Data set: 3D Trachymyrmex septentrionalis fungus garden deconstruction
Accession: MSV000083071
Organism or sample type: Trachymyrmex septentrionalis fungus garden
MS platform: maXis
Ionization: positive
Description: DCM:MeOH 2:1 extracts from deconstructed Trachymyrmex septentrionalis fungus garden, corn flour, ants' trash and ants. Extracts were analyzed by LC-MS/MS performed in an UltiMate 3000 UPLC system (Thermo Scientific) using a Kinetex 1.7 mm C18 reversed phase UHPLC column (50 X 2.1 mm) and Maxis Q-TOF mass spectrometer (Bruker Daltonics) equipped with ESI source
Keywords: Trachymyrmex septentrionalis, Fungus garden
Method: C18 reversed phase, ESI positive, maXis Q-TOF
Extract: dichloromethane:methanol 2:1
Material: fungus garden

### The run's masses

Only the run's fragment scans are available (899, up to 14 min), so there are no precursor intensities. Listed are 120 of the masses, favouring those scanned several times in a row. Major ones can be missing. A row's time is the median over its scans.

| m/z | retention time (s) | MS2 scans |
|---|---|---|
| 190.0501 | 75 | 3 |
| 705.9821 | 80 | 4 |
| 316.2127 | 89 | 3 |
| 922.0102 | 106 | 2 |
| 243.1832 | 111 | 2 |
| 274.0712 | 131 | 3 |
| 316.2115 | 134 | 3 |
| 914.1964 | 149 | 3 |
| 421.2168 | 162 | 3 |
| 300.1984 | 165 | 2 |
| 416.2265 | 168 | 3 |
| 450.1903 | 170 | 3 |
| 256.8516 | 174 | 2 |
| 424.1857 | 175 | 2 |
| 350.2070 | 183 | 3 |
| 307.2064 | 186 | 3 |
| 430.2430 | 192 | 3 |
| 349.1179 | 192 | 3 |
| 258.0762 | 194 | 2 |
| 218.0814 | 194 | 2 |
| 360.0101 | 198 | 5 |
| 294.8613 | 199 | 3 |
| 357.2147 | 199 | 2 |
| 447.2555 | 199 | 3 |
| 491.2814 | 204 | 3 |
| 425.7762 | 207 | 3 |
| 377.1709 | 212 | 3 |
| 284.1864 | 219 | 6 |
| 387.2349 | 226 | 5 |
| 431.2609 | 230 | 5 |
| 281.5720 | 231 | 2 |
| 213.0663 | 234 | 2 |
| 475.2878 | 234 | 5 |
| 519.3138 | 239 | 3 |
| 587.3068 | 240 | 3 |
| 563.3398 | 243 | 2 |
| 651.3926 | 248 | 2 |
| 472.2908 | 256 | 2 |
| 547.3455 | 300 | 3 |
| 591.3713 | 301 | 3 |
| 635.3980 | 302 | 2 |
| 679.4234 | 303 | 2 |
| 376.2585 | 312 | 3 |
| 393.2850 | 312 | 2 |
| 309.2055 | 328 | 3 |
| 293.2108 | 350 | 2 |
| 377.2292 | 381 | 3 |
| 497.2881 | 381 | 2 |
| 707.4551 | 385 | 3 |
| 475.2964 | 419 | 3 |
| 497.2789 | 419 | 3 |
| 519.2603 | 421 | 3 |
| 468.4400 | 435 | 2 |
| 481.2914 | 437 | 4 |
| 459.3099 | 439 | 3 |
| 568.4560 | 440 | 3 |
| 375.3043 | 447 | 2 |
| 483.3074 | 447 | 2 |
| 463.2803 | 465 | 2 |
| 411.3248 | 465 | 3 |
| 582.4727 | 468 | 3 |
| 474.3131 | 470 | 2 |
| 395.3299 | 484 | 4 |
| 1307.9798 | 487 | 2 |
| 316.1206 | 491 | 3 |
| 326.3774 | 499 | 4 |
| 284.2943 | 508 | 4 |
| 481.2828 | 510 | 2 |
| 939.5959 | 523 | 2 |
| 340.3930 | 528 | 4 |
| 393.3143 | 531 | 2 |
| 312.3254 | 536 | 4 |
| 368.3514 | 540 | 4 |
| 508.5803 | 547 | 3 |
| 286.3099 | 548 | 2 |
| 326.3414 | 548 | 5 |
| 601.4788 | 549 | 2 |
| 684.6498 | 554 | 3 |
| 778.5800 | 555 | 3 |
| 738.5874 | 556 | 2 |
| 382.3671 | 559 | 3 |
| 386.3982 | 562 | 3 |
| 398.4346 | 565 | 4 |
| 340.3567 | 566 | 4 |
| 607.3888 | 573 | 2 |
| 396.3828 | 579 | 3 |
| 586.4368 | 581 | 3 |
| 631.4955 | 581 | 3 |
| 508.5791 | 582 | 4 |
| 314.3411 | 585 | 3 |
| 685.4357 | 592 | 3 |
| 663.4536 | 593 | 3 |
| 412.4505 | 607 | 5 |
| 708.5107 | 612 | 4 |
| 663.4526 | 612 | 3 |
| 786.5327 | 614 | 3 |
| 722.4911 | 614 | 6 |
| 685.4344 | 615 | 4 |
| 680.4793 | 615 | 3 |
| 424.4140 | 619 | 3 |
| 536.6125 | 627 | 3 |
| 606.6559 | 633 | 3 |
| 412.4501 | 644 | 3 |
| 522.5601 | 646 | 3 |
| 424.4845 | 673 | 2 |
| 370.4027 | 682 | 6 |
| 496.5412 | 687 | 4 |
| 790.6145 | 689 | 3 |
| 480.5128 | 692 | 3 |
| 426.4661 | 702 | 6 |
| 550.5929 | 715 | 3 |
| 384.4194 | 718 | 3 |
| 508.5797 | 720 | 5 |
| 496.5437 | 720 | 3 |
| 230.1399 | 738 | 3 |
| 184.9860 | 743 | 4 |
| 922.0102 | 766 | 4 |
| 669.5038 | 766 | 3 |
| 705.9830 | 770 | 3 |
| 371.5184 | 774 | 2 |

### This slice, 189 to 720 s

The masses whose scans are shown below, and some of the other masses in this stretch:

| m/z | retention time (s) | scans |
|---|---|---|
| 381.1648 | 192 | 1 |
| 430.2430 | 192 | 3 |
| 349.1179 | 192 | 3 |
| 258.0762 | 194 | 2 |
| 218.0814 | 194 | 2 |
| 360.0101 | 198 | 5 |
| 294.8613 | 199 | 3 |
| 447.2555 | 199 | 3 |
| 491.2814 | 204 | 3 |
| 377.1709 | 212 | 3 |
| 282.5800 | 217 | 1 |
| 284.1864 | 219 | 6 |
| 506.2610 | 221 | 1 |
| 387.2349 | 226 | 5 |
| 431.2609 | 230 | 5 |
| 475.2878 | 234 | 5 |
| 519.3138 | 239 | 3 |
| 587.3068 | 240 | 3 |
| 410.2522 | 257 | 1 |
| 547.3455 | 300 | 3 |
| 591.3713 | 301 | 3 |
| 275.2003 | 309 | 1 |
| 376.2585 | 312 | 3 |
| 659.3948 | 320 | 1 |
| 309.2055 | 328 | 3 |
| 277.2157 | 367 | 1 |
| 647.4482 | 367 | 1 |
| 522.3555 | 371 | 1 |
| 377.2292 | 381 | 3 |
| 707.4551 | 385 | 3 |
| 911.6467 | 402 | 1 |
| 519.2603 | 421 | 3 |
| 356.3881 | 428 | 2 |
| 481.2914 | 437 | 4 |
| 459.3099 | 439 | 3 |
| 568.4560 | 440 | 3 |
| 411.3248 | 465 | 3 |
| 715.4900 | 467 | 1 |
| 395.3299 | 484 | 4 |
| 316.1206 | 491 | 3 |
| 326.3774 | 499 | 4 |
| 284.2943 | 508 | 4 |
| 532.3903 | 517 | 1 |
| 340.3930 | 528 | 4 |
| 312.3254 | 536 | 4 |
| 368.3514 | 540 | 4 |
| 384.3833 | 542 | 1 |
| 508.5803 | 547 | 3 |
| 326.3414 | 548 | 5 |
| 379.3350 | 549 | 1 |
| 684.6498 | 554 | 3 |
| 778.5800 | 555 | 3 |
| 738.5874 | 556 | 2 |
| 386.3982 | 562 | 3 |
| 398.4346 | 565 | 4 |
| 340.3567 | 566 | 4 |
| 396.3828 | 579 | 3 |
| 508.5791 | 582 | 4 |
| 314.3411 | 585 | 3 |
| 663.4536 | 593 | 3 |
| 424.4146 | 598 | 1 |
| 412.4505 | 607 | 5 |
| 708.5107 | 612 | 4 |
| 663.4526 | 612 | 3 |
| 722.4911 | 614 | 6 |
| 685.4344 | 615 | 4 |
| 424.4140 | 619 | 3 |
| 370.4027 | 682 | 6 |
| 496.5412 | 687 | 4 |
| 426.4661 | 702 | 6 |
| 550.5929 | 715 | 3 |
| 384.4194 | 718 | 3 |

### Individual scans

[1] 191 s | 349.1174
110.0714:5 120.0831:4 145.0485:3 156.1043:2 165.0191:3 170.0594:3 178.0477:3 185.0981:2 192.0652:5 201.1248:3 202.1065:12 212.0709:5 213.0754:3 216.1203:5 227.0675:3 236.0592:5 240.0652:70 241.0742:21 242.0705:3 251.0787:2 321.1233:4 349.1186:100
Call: Ion C20H17N2O4+, likely [M+H]+ of C20H16N2O4; structure open.
Peaks: 192.0652: C10H10NO3+ | 212.0709: C13H10NO2+ | 240.0652: C14H10NO3+ | 241.0742: C14H11NO3+• | 321.1233: C19H17N2O3+ (CO lost) | 349.1186: C20H17N2O4+ (precursor)

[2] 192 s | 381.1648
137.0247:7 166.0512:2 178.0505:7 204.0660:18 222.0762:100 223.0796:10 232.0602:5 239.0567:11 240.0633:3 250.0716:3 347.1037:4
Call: Ion C18H25N2O7+, likely [M+H]+ of C18H24N2O7; structure open. Class: Carboxylic acids and derivatives.
Peaks: 137.0247: C7H5O3+ | 178.0505: C9H8NO3+ | 204.0660: C11H10NO3+ | 222.0762: C11H12NO4+ | 232.0602: C12H10NO4+ | 239.0567: C11H11O6+

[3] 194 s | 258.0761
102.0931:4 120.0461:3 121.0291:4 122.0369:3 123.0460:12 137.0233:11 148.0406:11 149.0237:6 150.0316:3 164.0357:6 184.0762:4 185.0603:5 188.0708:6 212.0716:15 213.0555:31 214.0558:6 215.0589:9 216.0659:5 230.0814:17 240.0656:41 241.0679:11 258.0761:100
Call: Ion C14H12NO4+, likely [M+H]+ of C14H11NO4; structure open.
Peaks: 121.0291: C7H5O2+ | 137.0233: C7H5O3+ | 148.0406: C8H6NO2+ | 149.0237: C8H5O3+ | 164.0357: C8H6NO3+ (C6H6O lost) | 184.0762: C12H10NO+ (C2H2O3 lost) | 185.0603: C12H9O2+ (C2H3NO2 lost) | 188.0708: C11H10NO2+ (C3H2O2 lost) | 212.0716: C13H10NO2+ (CH2O2 lost) | 213.0555: C13H9O3+ (CH3NO lost) | 216.0659: C12H10NO3+ (C2H2O lost) | 230.0814: C13H12NO3+ (CO lost) | 240.0656: C14H10NO3+ (H2O lost) | 258.0761: C14H12NO4+ (precursor)
Structure candidates for C14H11NO4 [M+H]+, most likely first: 0.15 Clitocybin A, O=C1c2cc(O)cc(O)c2CN1c1ccc(O)cc1 | 0.85 something else

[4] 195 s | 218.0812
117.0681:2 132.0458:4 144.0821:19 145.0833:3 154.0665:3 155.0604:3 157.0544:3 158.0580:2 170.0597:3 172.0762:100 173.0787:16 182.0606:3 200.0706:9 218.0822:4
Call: Ion C12H12NO3+, likely [M+H]+ of C12H11NO3; structure open.
Peaks: 132.0458: C8H6NO+ (C4H6O2 lost) | 144.0821: C10H10N+ (C2H2O3 lost) | 172.0762: C11H10NO+ (CH2O2 lost) | 200.0706: C12H10NO2+ (H2O lost) | 218.0822: C12H12NO3+ (precursor)

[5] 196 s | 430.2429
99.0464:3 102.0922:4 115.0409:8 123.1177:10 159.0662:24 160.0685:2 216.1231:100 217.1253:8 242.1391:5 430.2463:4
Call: [M+H]+ of C21H35NO8, probably COC(=O)CCC(=O)OCCN1C(C)(C)CC(OC(=O)CCC(=O)OC)CC1(C)C. Class: Carboxylic acids and derivatives.
Peaks: 123.1177: C9H15+ | 159.0662: C7H11O4+ (*CCOC(=O)CCC(=O)OC) | 216.1231: C10H18NO4+ | 242.1391: C12H20NO4+ | 430.2463: C21H36NO8+ (precursor)
Structure candidates for C21H35NO8 [M+H]+, most likely first: 0.78 COC(=O)CCC(=O)OCCN1C(C)(C)CC(OC(=O)CCC(=O)OC)CC1(C)C | 0.22 something else

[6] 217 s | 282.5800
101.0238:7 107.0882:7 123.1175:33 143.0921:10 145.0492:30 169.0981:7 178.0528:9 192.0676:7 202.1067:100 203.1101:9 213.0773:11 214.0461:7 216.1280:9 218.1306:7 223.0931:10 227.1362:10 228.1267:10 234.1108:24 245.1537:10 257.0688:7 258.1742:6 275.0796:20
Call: No confident formula. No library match.

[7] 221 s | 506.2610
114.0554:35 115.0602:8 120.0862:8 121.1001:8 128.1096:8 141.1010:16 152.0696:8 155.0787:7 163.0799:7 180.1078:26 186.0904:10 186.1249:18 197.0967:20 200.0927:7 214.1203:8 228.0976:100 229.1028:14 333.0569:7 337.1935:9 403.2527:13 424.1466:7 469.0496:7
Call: Ion C24H36N5O7+, likely [M+H]+ of C24H35N5O7; structure open. Class: Carboxylic acids and derivatives. This ion alone may not settle the call.
Peaks: 114.0554: C5H8NO2+ | 186.1249: C8H16N3O2+ | 197.0967: C14H13O+ | 214.1203: C9H16N3O3+ | 228.0976: C9H14N3O4+ | 337.1935: C21H25N2O2+

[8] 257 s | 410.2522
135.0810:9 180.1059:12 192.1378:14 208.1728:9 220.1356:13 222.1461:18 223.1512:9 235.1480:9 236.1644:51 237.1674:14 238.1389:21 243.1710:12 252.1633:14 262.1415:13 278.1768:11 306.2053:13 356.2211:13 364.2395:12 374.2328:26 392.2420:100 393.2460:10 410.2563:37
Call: Ion formula probably C22H36NO6+.
Peaks: 135.0810: C9H11O+ | 192.1378: C12H18NO+ | 236.1644: C14H22NO2+ | 278.1768: C16H24NO3+ | 374.2328: C22H32NO4+ (2 H2O lost) | 392.2420: C22H34NO5+ (H2O lost) | 410.2563: C22H36NO6+ (precursor)

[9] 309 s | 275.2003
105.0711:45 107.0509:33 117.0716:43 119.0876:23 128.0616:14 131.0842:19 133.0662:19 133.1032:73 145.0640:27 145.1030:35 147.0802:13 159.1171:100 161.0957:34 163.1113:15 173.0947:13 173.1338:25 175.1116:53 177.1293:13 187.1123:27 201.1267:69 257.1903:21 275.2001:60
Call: Ion formula C18H27O2+; adduct and structure open.
Peaks: 105.0711: C8H9+ | 128.0616: C10H8+• | 133.0662: C9H9O+ | 147.0802: C10H11O+ | 159.1171: C12H15+ | 161.0957: C11H13O+ | 163.1113: C11H15O+ | 173.1338: C13H17+ | 175.1116: C12H15O+ | 177.1293: C12H17O+ (C6H10O lost) | 187.1123: C13H15O+ (C5H12O lost) | 201.1267: C14H17O+ (C4H10O lost) | 257.1903: C18H25O+ (H2O lost) | 275.2001: C18H27O2+ (precursor)

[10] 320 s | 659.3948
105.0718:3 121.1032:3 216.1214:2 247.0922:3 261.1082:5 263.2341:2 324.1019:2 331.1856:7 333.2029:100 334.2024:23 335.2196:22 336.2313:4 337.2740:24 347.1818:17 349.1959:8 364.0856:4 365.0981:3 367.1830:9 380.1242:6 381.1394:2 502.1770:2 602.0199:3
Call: Ion formula probably C42H51N4O3+.

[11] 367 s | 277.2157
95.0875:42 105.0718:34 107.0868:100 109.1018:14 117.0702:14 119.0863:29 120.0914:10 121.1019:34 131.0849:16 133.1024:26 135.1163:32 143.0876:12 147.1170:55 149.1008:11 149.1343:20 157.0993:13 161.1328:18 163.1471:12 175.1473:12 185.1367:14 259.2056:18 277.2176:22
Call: Ion formula C18H29O2+; adduct and structure open.
Peaks: 107.0868: C8H11+ | 109.1018: C8H13+ | 117.0702: C9H9+ | 119.0863: C9H11+ | 121.1019: C9H13+ | 131.0849: C10H11+ | 133.1024: C10H13+ | 135.1163: C10H15+ | 147.1170: C11H15+ | 161.1328: C12H17+ | 259.2056: C18H27O+ (H2O lost) | 277.2176: C18H29O2+ (precursor)

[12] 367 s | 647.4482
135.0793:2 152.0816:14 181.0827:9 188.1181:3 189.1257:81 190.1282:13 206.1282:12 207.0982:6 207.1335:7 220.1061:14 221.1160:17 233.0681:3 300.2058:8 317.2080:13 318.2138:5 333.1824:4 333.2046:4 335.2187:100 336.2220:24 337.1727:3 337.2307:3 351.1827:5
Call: Ion formula C36H64NaO8+; adduct and structure open. Class: Fatty Acyls.
Peaks: 189.1257: C11H18NaO+ | 221.1160: C11H18NaO3+ | 317.2080: C18H30NaO3+ | 333.2046: C18H30NaO4+ | 335.2187: C18H32NaO4+ | 351.1827: C19H27O6+

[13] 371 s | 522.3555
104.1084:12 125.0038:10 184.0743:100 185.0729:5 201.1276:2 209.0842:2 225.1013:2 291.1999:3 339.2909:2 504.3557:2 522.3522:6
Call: Lipid: LPC 18:1 (C26H52NO7P, [M+H]+).
Peaks: 104.1084: C5H14NO+ | 184.0743: C5H15NO4P+ | 522.3522: C26H53NO7P+ (precursor)

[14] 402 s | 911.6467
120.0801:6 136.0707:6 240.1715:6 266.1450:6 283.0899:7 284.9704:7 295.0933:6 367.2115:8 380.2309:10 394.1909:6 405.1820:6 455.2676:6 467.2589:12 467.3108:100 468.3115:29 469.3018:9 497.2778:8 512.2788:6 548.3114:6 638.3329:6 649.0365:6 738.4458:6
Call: Ion formula probably C50H92N2O10P+.
Peaks: 120.0801: C8H10N+ | 367.2115: C20H31O6+ | 512.2788: C26H43NO7P+

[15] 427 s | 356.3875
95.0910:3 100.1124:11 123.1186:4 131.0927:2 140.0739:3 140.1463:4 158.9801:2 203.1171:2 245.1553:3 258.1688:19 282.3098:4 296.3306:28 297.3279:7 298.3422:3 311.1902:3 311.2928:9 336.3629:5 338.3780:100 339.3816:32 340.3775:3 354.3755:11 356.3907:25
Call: Ion C23H50NO+, likely [M+H]+ of C23H49NO; structure open.
Peaks: 100.1124: C6H14N+ | 296.3306: C20H42N+ (C3H8O lost) | 338.3780: C23H48N+ (H2O lost) | 356.3907: C23H50NO+ (precursor)

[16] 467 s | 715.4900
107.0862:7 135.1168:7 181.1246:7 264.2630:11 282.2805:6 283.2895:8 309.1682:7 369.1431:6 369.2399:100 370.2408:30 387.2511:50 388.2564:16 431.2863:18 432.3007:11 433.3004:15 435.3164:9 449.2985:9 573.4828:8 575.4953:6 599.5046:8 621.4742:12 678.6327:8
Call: Ion formula C44H68NaO6+; adduct and structure open. This ion alone may not settle the call.
Peaks: 107.0862: C8H11+ | 135.1168: C10H15+ | 309.1682: C15H26NaO5+ | 369.2399: C22H34NaO3+ | 387.2511: C22H36NaO4+ | 432.3007: C28H41NaO2+•

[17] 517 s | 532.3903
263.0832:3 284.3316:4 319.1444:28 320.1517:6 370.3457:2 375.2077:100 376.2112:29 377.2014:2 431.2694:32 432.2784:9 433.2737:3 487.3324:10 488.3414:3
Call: Ion formula C32H55NO3P+; adduct and structure open. Class: Benzene and substituted derivatives.
Peaks: 375.2077: C22H32O3P+ | 487.3324: C30H48O3P+ (C2H7N lost)

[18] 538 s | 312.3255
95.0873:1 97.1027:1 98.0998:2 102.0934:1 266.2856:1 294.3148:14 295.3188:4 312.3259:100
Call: Ion C20H42NO+, likely [M+H]+ of C20H41NO; structure open.
Peaks: 266.2856: C18H36N+ (C2H6O lost) | 294.3148: C20H40N+ (H2O lost) | 312.3259: C20H42NO+ (precursor)

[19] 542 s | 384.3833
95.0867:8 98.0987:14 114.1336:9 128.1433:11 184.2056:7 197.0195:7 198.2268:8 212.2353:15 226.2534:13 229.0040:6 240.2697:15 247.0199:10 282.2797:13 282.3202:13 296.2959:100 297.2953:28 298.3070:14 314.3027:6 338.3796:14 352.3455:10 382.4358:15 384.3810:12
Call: Ion formula C24H50NO2+; adduct and structure open.
Peaks: 95.0867: C7H11+ | 128.1433: C8H18N+ | 184.2056: C12H26N+ | 226.2534: C15H32N+ | 240.2697: C16H34N+ | 282.2797: C18H36NO+ | 296.2959: C19H38NO+ (C5H12O lost) | 338.3796: C23H48N+ (CH2O2 lost) | 384.3810: C24H50NO2+ (precursor)

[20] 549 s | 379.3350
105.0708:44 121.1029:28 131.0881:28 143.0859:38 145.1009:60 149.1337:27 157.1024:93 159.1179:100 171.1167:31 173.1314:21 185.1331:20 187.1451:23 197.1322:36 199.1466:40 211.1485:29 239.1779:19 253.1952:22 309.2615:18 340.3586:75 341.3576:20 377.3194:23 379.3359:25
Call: Ion formula C28H43+; adduct and structure open. Class: Steroids and steroid derivatives.
Peaks: 105.0708: C8H9+ | 143.0859: C11H11+ | 145.1009: C11H13+ | 149.1337: C11H17+ | 157.1024: C12H13+ | 159.1179: C12H15+ | 171.1167: C13H15+ | 185.1331: C14H17+ | 197.1322: C15H17+ | 211.1485: C16H19+ | 253.1952: C19H25+ | 379.3359: C28H43+ (precursor)

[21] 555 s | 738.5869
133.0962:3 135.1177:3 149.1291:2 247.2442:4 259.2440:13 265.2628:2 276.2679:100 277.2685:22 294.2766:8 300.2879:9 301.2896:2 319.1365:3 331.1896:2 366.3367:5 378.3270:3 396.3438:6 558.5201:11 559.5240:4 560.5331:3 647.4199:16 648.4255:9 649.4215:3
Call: Ion formula C43H80NO8+; adduct and structure open. Class: Sphingolipids.
Peaks: 259.2440: C19H31+ | 276.2679: C19H34N+ | 366.3367: C23H44NO2+

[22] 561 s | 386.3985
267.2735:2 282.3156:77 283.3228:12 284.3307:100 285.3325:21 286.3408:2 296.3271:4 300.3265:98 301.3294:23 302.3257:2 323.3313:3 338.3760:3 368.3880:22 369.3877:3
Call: Ion C24H52NO2+, likely [M+H]+ of C24H51NO2; structure open.
Peaks: 282.3156: C19H40N+ | 284.3307: C19H42N+ | 300.3265: C19H42NO+ (C5H10O lost) | 368.3880: C24H50NO+ (H2O lost)

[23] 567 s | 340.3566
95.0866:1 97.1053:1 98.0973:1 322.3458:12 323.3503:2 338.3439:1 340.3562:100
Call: Ion C22H46NO+, likely [M+H]+ of C22H45NO; structure open.
Peaks: 95.0866: C7H11+ | 98.0973: C6H12N+ | 322.3458: C22H44N+ (H2O lost) | 340.3562: C22H46NO+ (precursor)
Structure candidates for C22H45NO [M+H]+, most likely first: 0.28 2-[[(Z)-icos-11-enyl]amino]ethanol, CCCCCCCCC=CCCCCCCCCCCNCCO | 0.06 3-(nonadec-1-enylamino)propan-1-ol, CCCCCCCCCCCCCCCCCC=CNCCCO | 0.03 CCCCCCCCCCCCCCCCC1CCC(O)C(C)N1 (in silico) | 0.63 something else

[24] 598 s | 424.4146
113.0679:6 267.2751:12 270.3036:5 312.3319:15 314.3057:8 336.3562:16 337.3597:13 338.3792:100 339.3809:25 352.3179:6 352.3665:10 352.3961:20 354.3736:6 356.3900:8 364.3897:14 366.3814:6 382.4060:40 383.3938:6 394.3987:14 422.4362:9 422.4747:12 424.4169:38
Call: Ion formula C27H54NO2+; adduct and structure open.
Peaks: 314.3057: C19H40NO2+ | 338.3792: C23H48N+ (C4H6O2 lost) | 352.3961: C24H50N+ (C3H4O2 lost) | 354.3736: C23H48NO+ (C4H6O lost) | 356.3900: C23H50NO+ (C4H4O lost) | 382.4060: C25H52NO+ (C2H2O lost) | 424.4169: C27H54NO2+ (precursor)

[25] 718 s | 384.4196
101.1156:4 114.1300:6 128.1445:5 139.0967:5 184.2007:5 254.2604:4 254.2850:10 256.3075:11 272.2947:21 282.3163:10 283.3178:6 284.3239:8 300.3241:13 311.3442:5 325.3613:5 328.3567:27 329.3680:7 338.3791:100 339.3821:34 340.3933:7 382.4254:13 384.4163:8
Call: Ion formula C25H54NO+; adduct and structure open.
Peaks: 128.1445: C8H18N+ | 254.2850: C17H36N+ | 272.2947: C17H38NO+ | 282.3163: C19H40N+ | 328.3567: C21H46NO+ (C4H8 lost) | 338.3791: C23H48N+ (C2H6O lost) | 340.3933: C23H50N+ (C2H4O lost)

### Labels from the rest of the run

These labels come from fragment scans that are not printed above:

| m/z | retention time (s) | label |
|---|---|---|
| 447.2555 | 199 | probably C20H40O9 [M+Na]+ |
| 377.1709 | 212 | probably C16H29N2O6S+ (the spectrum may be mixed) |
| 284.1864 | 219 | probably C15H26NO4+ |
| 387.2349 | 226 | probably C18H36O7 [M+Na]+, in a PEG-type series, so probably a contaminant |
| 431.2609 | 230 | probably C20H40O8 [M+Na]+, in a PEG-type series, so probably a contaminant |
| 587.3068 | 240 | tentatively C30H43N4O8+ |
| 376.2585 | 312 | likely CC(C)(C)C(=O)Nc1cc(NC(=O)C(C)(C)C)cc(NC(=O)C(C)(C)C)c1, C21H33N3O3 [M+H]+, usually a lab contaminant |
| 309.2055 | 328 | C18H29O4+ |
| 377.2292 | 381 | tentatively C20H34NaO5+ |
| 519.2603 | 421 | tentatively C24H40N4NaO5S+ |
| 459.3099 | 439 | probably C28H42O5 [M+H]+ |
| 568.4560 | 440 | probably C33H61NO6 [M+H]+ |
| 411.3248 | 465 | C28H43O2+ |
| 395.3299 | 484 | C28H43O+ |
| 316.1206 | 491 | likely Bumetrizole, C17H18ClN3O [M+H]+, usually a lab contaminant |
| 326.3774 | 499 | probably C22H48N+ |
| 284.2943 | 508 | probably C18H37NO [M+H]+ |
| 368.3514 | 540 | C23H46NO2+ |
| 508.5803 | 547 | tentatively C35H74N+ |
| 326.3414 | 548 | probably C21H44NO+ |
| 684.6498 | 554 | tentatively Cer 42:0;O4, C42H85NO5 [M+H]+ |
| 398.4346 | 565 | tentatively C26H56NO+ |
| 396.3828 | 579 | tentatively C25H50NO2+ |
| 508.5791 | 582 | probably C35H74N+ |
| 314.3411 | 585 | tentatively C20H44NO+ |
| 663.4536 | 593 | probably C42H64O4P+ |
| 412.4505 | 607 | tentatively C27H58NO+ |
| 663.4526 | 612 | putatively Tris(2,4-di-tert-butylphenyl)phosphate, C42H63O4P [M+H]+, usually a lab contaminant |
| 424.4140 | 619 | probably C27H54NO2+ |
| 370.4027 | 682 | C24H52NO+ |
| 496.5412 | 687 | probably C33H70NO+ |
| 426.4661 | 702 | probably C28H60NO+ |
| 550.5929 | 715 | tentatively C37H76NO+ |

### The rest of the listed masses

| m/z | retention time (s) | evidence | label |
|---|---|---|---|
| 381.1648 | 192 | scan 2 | probably C18H24N2O7 [M+H]+ |
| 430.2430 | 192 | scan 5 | likely COC(=O)CCC(=O)OCCN1C(C)(C)CC(OC(=O)CCC(=O)OC)CC1(C)C, C21H35NO8 [M+H]+, usually a lab contaminant |
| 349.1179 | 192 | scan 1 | probably C20H16N2O4 [M+H]+ |
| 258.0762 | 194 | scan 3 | probably C14H11NO4 [M+H]+ |
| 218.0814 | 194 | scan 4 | probably C12H11NO3 [M+H]+ |
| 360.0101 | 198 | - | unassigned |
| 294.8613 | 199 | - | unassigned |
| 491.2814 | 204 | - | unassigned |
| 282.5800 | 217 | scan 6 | unassigned |
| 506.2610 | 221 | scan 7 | probably C24H35N5O7 [M+H]+ |
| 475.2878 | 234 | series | likely an ethoxylated polymer, one of a series 44.026 Da apart in neutral mass |
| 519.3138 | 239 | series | likely an ethoxylated polymer, one of a series 44.026 Da apart in neutral mass |
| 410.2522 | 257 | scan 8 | tentatively C22H36NO6+ |
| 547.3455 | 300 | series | likely an ethoxylated polymer, one of a series 44.026 Da apart in neutral mass |
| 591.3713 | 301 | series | likely an ethoxylated polymer, one of a series 44.026 Da apart in neutral mass |
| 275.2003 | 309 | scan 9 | C18H27O2+ |
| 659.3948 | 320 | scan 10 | tentatively C42H51N4O3+ |
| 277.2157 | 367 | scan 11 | C18H29O2+ |
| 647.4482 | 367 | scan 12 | C36H64NaO8+ |
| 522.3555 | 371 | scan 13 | LPC 18:1, C26H52NO7P [M+H]+ |
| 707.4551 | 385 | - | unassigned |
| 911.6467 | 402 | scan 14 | tentatively C50H92N2O10P+ |
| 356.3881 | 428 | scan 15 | probably C23H49NO [M+H]+ |
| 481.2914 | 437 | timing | probably [M+Na]+ of the molecule that gives 459.3099 (C28H42O5) |
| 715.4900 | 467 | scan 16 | probably C44H68NaO6+ |
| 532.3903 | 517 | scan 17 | C32H55NO3P+ |
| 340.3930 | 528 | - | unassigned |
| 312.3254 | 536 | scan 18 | probably C20H41NO [M+H]+ |
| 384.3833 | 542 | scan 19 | C24H50NO2+ |
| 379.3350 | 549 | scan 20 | C28H43+ |
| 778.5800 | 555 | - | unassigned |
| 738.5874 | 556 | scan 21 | C43H80NO8+ |
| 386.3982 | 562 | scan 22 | probably C24H51NO2 [M+H]+ |
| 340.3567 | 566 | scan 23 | probably C22H45NO [M+H]+ |
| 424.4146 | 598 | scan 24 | C27H54NO2+ |
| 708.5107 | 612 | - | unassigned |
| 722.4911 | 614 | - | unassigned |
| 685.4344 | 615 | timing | probably [M+Na]+ of the molecule that gives 663.4526 (putatively Tris(2,4-di-tert-butylphenyl)phosphate), usually a lab contaminant |
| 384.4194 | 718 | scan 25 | C25H54NO+ |

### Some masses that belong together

- At 439 s, 2 masses probably come from one molecule, C28H42O5: 459.3099 [M+H]+ and 481.2914 [M+Na]+.
- At 612 s, 2 masses probably come from one molecule, putatively Tris(2,4-di-tert-butylphenyl)phosphate (C42H63O4P), usually a lab contaminant: 663.4526 [M+H]+ and 685.4344 [M+Na]+.